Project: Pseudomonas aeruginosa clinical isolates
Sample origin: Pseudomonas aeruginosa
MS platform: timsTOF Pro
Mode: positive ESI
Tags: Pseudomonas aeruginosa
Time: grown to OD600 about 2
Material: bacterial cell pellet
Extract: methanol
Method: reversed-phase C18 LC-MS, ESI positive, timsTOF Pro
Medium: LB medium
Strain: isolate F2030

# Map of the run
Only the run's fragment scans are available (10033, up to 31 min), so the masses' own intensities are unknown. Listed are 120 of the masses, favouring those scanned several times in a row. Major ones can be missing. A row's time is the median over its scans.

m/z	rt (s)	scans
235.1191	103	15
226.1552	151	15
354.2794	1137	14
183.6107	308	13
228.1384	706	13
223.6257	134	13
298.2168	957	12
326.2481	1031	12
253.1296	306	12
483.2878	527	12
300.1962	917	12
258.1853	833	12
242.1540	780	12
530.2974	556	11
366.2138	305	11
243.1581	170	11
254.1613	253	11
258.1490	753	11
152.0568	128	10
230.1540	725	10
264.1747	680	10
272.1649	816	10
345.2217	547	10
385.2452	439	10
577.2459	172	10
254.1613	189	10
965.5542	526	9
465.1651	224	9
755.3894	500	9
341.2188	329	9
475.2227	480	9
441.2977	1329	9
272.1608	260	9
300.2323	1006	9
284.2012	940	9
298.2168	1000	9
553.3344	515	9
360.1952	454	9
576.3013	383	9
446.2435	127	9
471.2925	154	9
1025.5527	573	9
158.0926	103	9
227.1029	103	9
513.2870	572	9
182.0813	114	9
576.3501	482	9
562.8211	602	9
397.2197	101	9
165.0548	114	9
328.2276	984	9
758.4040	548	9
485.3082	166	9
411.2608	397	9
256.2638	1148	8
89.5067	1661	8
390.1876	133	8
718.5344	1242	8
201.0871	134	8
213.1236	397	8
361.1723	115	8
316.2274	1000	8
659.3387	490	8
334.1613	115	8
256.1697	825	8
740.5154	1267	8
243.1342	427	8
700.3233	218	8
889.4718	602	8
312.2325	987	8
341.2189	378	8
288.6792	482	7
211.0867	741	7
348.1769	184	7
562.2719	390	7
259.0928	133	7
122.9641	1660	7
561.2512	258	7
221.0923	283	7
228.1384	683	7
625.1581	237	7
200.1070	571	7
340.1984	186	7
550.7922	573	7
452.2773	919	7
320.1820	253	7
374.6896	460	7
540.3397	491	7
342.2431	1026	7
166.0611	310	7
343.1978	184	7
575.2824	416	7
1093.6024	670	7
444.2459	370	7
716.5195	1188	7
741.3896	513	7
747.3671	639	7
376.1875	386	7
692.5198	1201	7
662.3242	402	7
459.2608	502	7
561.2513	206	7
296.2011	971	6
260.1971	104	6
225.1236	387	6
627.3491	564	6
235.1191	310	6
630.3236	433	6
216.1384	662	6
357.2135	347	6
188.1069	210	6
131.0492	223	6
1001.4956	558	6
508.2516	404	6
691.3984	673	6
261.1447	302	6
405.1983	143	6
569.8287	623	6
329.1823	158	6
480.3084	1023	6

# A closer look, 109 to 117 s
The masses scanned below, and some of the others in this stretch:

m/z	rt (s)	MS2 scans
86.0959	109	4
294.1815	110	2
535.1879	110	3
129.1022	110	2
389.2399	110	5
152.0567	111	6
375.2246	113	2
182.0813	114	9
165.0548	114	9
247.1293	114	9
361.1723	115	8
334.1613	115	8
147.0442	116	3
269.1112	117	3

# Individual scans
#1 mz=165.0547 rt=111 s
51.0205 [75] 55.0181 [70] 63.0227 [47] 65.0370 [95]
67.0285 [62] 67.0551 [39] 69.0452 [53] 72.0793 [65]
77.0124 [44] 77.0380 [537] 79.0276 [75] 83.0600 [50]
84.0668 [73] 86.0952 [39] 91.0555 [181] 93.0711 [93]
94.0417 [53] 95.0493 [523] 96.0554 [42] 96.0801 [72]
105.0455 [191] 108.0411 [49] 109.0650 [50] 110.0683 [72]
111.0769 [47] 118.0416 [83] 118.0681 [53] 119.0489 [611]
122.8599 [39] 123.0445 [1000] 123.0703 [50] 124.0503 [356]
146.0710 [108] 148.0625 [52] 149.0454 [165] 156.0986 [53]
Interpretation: The ion is C9H9O3+. This scan alone may not settle the call. Estimated probability 0.98.
Peaks:
- 123.0445 = C7H7O2+ (loss of C2H2O)
- 119.0489 = C8H7O+ (loss of CH2O2)
- 109.0650 = C7H9O+ (loss of C2O2)
- 95.0493 = C6H7O+ (loss of C3H2O2)
- 77.0380 = C6H5+ (loss of C3H4O3)
- 63.0227 = C5H3+ (loss of C4H6O3)
- 55.0181 = C3H3O+ (loss of C6H6O2)

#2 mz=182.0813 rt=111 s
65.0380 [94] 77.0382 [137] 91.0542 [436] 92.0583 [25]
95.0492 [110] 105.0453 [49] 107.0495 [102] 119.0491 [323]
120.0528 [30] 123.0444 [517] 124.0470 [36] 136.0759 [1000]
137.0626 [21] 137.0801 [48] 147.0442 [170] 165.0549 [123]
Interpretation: Tyrosine, C9H11NO3, [M+H]+, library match (level 2). SMILES c1(CC(N)C(=O)O)ccc(O)cc1.
Peaks:
- 165.0549 = C9H9O3+ (loss of NH3)
- 147.0442 = C9H7O2+ (loss of H2O + NH3)
- 136.0759 = C8H10NO+ tyrosine immonium
- 123.0444 = C7H7O2+ (loss of C2H5NO)
- 119.0491 = C8H7O+ (loss of CH5NO2)
- 107.0495 = C7H7O+ hydroxybenzyl
- 95.0492 = C6H7O+ (piece *c1ccc(O)cc1)
- 91.0542 = C7H7+ benzyl/tropylium
- 77.0382 = C6H5+ phenyl
- 65.0380 = C5H5+ (loss of C4H7NO3)

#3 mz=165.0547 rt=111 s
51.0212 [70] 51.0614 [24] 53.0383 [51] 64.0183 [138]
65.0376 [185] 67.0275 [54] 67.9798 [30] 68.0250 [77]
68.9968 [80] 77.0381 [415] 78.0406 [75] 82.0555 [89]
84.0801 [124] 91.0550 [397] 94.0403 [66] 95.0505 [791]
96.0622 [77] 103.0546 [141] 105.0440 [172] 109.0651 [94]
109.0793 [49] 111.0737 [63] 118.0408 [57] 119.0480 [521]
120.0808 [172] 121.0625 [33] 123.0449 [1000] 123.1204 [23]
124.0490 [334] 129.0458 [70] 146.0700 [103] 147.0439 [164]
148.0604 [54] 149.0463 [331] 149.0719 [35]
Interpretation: Elutes with scan 2, and together they fit one molecule, C9H11NO3, as [M+H]+ there and [M+H-NH3]+ here. From this scan alone: Losses from the precursor: H2O to 147.0439, C2H2O to 123.0449, CH2O2 to 119.0480, C2H2O3 to 91.0550. Fragments with one fitting formula: 109.0651 C7H9O+, 103.0546 C8H7+, 94.0403 C4H4N3+, 77.0381 C6H5+, 53.0383 C4H5+. No confident formula. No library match.

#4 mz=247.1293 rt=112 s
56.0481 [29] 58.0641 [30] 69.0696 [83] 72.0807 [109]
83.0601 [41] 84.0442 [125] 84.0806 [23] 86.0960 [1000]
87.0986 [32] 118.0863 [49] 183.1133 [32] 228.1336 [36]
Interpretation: Likely formula C10H18N2O5 ([M+H]+, ion C10H19N2O5+). Estimated probability 0.96.
Peaks:
- 118.0863 = C5H12NO2+ (loss of C5H7NO3)
- 86.0960 = C5H12N+ (loss of C5H7NO5)
- 84.0442 = C4H6NO+ (loss of C6H13NO4)
- 83.0601 = C4H7N2+ (loss of C6H12O5)
- 72.0807 = C4H10N+ (loss of C6H9NO5)
- 69.0696 = C5H9+ (loss of C5H10N2O5)
Chance of each structure for C10H18N2O5 [M+H]+:
- Ile-Asp, CCC(C)C(N)C(=O)NC(CC(=O)O)C(=O)O, p=0.14
- Leu-Asp, CC(C)CC(N)C(=O)NC(CC(=O)O)C(=O)O, p=0.12
- Asp-Ile, CCC(C)C(NC(=O)C(N)CC(=O)O)C(=O)O, p=0.03
- none of these, p=0.71

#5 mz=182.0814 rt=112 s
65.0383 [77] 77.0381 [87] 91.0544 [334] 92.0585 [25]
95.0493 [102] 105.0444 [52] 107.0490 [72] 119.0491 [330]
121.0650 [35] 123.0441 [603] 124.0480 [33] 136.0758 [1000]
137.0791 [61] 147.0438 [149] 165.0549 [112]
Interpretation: Tyrosine, C9H11NO3, [M+H]+, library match (level 2). SMILES NC(Cc1ccc(O)cc1)C(=O)O.
Peaks:
- 165.0549 = C9H9O3+ (loss of NH3)
- 147.0438 = C9H7O2+ (loss of H2O + NH3)
- 136.0758 = C8H10NO+ (loss of CH2O2)
- 123.0441 = C7H7O2+ (loss of C2H5NO)
- 121.0650 = C8H9O+ (loss of CH3NO2)
- 119.0491 = C8H7O+ (loss of CH5NO2)
- 107.0490 = C7H7O+ (loss of C2H5NO2)
- 95.0493 = C6H7O+ (loss of C3H5NO2)
- 91.0544 = C7H7+ (loss of C2H5NO3)
- 77.0381 = C6H5+ (loss of C3H7NO3)
- 65.0383 = C5H5+ (loss of C4H7NO3)

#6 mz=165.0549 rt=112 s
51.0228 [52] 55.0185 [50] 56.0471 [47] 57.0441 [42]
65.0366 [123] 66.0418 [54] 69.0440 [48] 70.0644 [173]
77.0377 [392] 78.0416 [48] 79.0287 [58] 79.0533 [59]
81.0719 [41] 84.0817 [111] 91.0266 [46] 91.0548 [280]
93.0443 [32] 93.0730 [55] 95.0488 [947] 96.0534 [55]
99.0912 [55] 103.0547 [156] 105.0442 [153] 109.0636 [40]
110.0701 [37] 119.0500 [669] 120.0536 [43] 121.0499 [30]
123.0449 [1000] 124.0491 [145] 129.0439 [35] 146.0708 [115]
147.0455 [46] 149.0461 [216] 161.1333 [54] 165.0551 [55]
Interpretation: Comes out with scan 2, and the two masses fit one molecule, C9H11NO3, as [M+H]+ there and [M+H-NH3]+ here. Without that clue: Losses from the precursor: C2H2O to 123.0449, CH2O2 to 119.0500, C2H2O3 to 91.0548. Fragments with one fitting formula: 103.0547 C8H7+, 91.0548 C7H7+, 51.0228 C4H3+. Commonly read as 91.0548 (benzyl or tropylium), though other structures fit. No confident formula. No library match.

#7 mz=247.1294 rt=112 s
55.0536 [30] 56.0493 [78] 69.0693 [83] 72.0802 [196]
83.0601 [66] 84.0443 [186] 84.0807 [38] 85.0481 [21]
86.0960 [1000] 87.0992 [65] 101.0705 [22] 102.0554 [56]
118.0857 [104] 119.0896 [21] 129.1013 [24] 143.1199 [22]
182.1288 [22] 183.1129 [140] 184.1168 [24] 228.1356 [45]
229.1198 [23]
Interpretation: Tentatively H-glu-val-oh, CC(C)C(NC(=O)C(N)CCC(=O)O)C(=O)O or a related isomer (C10H18N2O5, [M+H]+). Estimated probability 0.51.
Peaks:
- 183.1129 = C9H15N2O2+ (loss of CH2O2 + H2O)
- 118.0857 = C5H12NO2+ (loss of C5H7NO3)
- 102.0554 = C4H8NO2+ (loss of C6H11NO3)
- 86.0960 = C5H12N+ (loss of C5H7NO5)
- 84.0443 = C4H6NO+ (loss of C6H13NO4)
- 83.0601 = C4H7N2+ (loss of C6H12O5)
- 72.0802 = C4H10N+ (loss of C6H9NO5)
- 69.0693 = C5H9+ (loss of C5H10N2O5)
- 56.0493 = C3H6N+ (loss of C7H13NO5)
Chance of each structure for C10H18N2O5 [M+H]+:
- H-glu-val-oh, CC(C)C(NC(=O)C(N)CCC(=O)O)C(=O)O, p=0.42
- gamma-glutamylvaline, CC(C)C(NC(=O)CCC(N)C(=O)O)C(=O)O, p=0.05
- none of these, p=0.53

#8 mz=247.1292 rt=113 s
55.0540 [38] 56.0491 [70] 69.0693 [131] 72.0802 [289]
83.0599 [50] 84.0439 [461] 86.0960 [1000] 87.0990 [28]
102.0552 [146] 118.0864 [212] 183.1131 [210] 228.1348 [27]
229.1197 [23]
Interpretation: Tentatively H-glu-val-oh, CC(C)C(NC(=O)C(N)CCC(=O)O)C(=O)O or a related isomer (C10H18N2O5, [M+H]+). Estimated probability 0.51. Likely class: Carboxylic acids and derivatives.
Peaks:
- 183.1131 = C9H15N2O2+ (loss of CH2O2 + H2O)
- 118.0864 = C5H12NO2+ (loss of C5H7NO3)
- 102.0552 = C4H8NO2+ (loss of C6H11NO3)
- 86.0960 = C5H12N+ (loss of C5H7NO5)
- 84.0439 = C4H6NO+ (loss of C6H13NO4)
- 83.0599 = C4H7N2+ (loss of C6H12O5)
- 72.0802 = C4H10N+ (loss of C6H9NO5)
- 69.0693 = C5H9+ (loss of C5H10N2O5)
- 56.0491 = C3H6N+ (loss of C7H13NO5)
Chance of each structure for C10H18N2O5 [M+H]+:
- H-glu-val-oh, CC(C)C(NC(=O)C(N)CCC(=O)O)C(=O)O, p=0.42
- gamma-glutamylvaline, CC(C)C(NC(=O)CCC(N)C(=O)O)C(=O)O, p=0.05
- none of these, p=0.53

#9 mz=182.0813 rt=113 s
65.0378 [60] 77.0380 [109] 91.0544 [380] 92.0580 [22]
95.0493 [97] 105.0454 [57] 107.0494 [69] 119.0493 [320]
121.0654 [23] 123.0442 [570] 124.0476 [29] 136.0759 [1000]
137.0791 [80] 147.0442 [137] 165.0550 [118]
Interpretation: [M+H]+ of Tyrosine (C9H11NO3); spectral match. NC(Cc1ccc(O)cc1)C(=O)O.
Peaks:
- 165.0550 = C9H9O3+ (loss of NH3)
- 147.0442 = C9H7O2+ (loss of H2O + NH3)
- 136.0759 = C8H10NO+ (loss of CH2O2)
- 123.0442 = C7H7O2+ (loss of C2H5NO)
- 121.0654 = C8H9O+ (loss of CH3NO2)
- 119.0493 = C8H7O+ (loss of CH5NO2)
- 107.0494 = C7H7O+ (loss of C2H5NO2)
- 95.0493 = C6H7O+ (loss of C3H5NO2)
- 91.0544 = C7H7+ (loss of C2H5NO3)
- 77.0380 = C6H5+ (loss of C3H7NO3)
- 65.0378 = C5H5+ (loss of C4H7NO3)

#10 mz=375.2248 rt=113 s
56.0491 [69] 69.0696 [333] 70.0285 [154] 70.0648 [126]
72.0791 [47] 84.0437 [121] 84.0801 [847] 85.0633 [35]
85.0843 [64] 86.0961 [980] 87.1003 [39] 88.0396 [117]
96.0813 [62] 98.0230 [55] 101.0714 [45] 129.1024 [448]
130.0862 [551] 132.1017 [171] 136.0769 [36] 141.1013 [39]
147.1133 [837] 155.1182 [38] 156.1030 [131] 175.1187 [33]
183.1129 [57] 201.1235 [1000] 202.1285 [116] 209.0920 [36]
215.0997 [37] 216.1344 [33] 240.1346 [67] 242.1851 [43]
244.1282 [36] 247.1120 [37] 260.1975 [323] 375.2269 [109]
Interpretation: Likely formula C16H30N4O6 ([M+H]+, ion C16H31N4O6+). Estimated probability 0.97.
Peaks:
- 375.2269 = precursor
- 260.1975 = C12H26N3O3+ (loss of C4H5NO3)
- 240.1346 = C11H18N3O3+ (loss of C5H13NO3)
- 201.1235 = C9H17N2O3+ (loss of C7H14N2O3)
- 183.1129 = C9H15N2O2+ (loss of C7H16N2O4)
- 156.1030 = C8H14NO2+
- 147.1133 = C6H15N2O2+
- 132.1017 = C6H14NO2+
- 130.0862 = C6H12NO2+
- 129.1024 = C6H13N2O+
- 101.0714 = C4H9N2O+
- 98.0230 = C4H4NO2+
- 96.0813 = C6H10N+
- 88.0396 = C3H6NO2+
- 86.0961 = C5H12N+
- 84.0801 = C5H10N+
- 84.0437 = C4H6NO+
- 70.0648 = C4H8N+
- 70.0285 = C3H4NO+
- 69.0696 = C5H9+
- 56.0491 = C3H6N+
Chance of each structure for C16H30N4O6 [M+H]+:
- aspartylisoleucyllysine, CCC(C)C(NC(=O)C(N)CC(=O)O)C(=O)NC(CCCCN)C(=O)O, p=0.43
- none of these, p=0.57

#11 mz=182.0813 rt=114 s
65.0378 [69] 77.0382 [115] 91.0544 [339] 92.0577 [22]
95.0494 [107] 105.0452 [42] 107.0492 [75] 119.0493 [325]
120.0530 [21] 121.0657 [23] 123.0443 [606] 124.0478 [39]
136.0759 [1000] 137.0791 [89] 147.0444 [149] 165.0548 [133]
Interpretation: Level 2: Tyrosine | C9H11NO3 | [M+H]+ | NC(Cc1ccc(O)cc1)C(=O)O.
Peaks:
- 165.0548 = C9H9O3+ (loss of NH3)
- 147.0444 = C9H7O2+ (loss of H2O + NH3)
- 136.0759 = C8H10NO+ (loss of CH2O2)
- 123.0443 = C7H7O2+ (loss of C2H5NO)
- 121.0657 = C8H9O+ (loss of CH3NO2)
- 119.0493 = C8H7O+ (loss of CH5NO2)
- 107.0492 = C7H7O+ (loss of C2H5NO2)
- 95.0494 = C6H7O+ (loss of C3H5NO2)
- 91.0544 = C7H7+ (loss of C2H5NO3)
- 77.0382 = C6H5+ (loss of C3H7NO3)
- 65.0378 = C5H5+ (loss of C4H7NO3)

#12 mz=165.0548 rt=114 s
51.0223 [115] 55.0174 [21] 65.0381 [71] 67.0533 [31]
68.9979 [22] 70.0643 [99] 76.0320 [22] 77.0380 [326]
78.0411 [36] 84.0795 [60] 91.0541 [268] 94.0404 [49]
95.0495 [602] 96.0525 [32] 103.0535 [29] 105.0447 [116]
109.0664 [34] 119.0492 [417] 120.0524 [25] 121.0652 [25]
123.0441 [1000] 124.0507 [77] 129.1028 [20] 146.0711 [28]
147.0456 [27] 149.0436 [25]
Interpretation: Elutes with scan 2, and together they fit one molecule, C9H11NO3, as [M+H]+ there and [M+H-NH3]+ here. That would make the ion C9H9O3+.
Peaks:
- 123.0441 = C7H7O2+ (loss of C2H2O)
- 119.0492 = C8H7O+ (loss of CH2O2)
- 95.0495 = C6H7O+ (loss of C3H2O2)
- 91.0541 = C7H7+ (loss of C2H2O3)
- 77.0380 = C6H5+ (loss of C3H4O3)
- 65.0381 = C5H5+ (loss of C4H4O3)
- 51.0223 = C4H3+ (loss of C5H6O3)

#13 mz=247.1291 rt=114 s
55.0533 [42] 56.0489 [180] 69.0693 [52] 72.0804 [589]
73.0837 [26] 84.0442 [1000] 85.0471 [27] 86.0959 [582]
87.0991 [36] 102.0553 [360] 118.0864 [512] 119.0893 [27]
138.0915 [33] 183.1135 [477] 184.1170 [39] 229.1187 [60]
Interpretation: The ion is C10H19N2O5+. Estimated probability 1.00. Likely class: Carboxylic acids and derivatives.
Peaks:
- 229.1187 = C10H17N2O4+ (loss of H2O)
- 183.1135 = C9H15N2O2+ (loss of CH2O2 + H2O)
- 118.0864 = C5H12NO2+ (loss of C5H7NO3)
- 102.0553 = C4H8NO2+ (loss of C6H11NO3)
- 86.0959 = C5H12N+ (loss of C5H7NO5)
- 84.0442 = C4H6NO+ (loss of C6H13NO4)
- 72.0804 = C4H10N+ (loss of C6H9NO5)
- 69.0693 = C5H9+ (loss of C5H10N2O5)
- 56.0489 = C3H6N+ (loss of C7H13NO5)
- 55.0533 = C4H7+ (loss of C6H12N2O5)

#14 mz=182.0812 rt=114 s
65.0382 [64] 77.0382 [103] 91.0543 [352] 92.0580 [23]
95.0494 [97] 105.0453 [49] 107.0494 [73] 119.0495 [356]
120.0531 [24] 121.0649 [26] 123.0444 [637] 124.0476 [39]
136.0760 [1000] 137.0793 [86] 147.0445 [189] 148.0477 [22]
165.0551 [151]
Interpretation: Tyrosine, C9H11NO3, [M+H]+, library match (level 2). SMILES NC(Cc1ccc(O)cc1)C(=O)O.
Peaks:
- 165.0551 = C9H9O3+ (loss of NH3)
- 147.0445 = C9H7O2+ (loss of H2O + NH3)
- 136.0760 = C8H10NO+ (loss of CH2O2)
- 123.0444 = C7H7O2+ (loss of C2H5NO)
- 121.0649 = C8H9O+ (loss of CH3NO2)
- 119.0495 = C8H7O+ (loss of CH5NO2)
- 107.0494 = C7H7O+ (loss of C2H5NO2)
- 95.0494 = C6H7O+ (loss of C3H5NO2)
- 91.0543 = C7H7+ (loss of C2H5NO3)
- 77.0382 = C6H5+ (loss of C3H7NO3)
- 65.0382 = C5H5+ (loss of C4H7NO3)

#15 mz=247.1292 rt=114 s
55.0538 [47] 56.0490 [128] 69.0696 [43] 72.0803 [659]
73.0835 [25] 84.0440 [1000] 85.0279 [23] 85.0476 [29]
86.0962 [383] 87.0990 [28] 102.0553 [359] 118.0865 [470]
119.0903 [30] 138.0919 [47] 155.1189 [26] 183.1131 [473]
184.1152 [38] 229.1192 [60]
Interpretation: The ion is C10H19N2O5+. Estimated probability 1.00.
Peaks:
- 229.1192 = C10H17N2O4+ (loss of H2O)
- 183.1131 = C9H15N2O2+ (loss of CH2O2 + H2O)
- 138.0919 = C8H12NO+ (loss of C2H7NO4)
- 118.0865 = C5H12NO2+ (loss of C5H7NO3)
- 102.0553 = C4H8NO2+ (loss of C6H11NO3)
- 86.0962 = C5H12N+ (loss of C5H7NO5)
- 84.0440 = C4H6NO+ (loss of C6H13NO4)
- 72.0803 = C4H10N+ (loss of C6H9NO5)
- 69.0696 = C5H9+ (loss of C5H10N2O5)
- 56.0490 = C3H6N+ (loss of C7H13NO5)
- 55.0538 = C4H7+ (loss of C6H12N2O5)

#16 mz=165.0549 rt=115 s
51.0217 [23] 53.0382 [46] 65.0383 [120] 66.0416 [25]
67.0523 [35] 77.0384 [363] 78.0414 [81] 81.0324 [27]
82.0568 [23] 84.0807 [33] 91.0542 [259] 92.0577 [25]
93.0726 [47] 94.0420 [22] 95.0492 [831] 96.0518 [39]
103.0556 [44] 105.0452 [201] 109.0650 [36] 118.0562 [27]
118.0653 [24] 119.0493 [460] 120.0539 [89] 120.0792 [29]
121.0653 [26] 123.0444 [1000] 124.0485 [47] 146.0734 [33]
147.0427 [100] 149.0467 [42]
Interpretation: Appears at about the same time as scan 2, and together they fit one molecule, C9H11NO3, as [M+H]+ there and [M+H-NH3]+ here. That would make the ion C9H9O3+.
Peaks:
- 123.0444 = C7H7O2+ (loss of C2H2O)
- 121.0653 = C8H9O+ (loss of CO2)
- 119.0493 = C8H7O+ (loss of CH2O2)
- 109.0650 = C7H9O+ (loss of C2O2)
- 95.0492 = C6H7O+ (loss of C3H2O2)
- 91.0542 = C7H7+ (loss of C2H2O3)
- 77.0384 = C6H5+ (loss of C3H4O3)

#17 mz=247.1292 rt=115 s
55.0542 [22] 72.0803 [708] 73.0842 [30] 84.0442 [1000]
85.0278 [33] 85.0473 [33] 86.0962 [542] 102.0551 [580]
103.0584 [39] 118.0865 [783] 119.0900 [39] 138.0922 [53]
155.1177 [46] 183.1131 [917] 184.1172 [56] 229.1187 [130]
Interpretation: The ion is C10H19N2O5+. Estimated probability 1.00.
Peaks:
- 229.1187 = C10H17N2O4+ (loss of H2O)
- 183.1131 = C9H15N2O2+ (loss of CH2O2 + H2O)
- 155.1177 = C8H15N2O+ (loss of C2H4O4)
- 138.0922 = C8H12NO+ (loss of C2H7NO4)
- 118.0865 = C5H12NO2+ (loss of C5H7NO3)
- 102.0551 = C4H8NO2+ (loss of C6H11NO3)
- 86.0962 = C5H12N+ (loss of C5H7NO5)
- 84.0442 = C4H6NO+ (loss of C6H13NO4)
- 72.0803 = C4H10N+ (loss of C6H9NO5)

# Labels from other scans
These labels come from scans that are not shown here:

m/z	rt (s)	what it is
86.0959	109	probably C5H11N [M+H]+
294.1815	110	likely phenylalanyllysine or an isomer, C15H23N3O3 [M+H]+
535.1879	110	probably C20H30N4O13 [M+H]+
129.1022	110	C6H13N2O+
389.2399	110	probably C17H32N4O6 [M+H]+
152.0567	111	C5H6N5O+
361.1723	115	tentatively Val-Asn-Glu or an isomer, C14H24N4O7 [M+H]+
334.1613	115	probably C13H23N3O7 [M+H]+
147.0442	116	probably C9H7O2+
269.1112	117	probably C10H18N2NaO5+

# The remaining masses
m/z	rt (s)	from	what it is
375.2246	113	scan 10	probably C16H30N4O6 [M+H]+
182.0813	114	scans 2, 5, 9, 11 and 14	putatively Tyrosine, C9H11NO3 [M+H]+
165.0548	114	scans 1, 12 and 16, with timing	probably [M+H-NH3]+ of the molecule that gives 182.0813 (putatively Tyrosine)
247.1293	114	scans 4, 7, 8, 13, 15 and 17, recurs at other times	tentatively H-glu-val-oh or an isomer, C10H18N2O5 [M+H]+ (perhaps background, or a peak's tail)

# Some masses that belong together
- At 114 s, 2 masses probably come from one molecule, putatively Tyrosine (C9H11NO3): 182.0813 [M+H]+ and 165.0548 [M+H-NH3]+.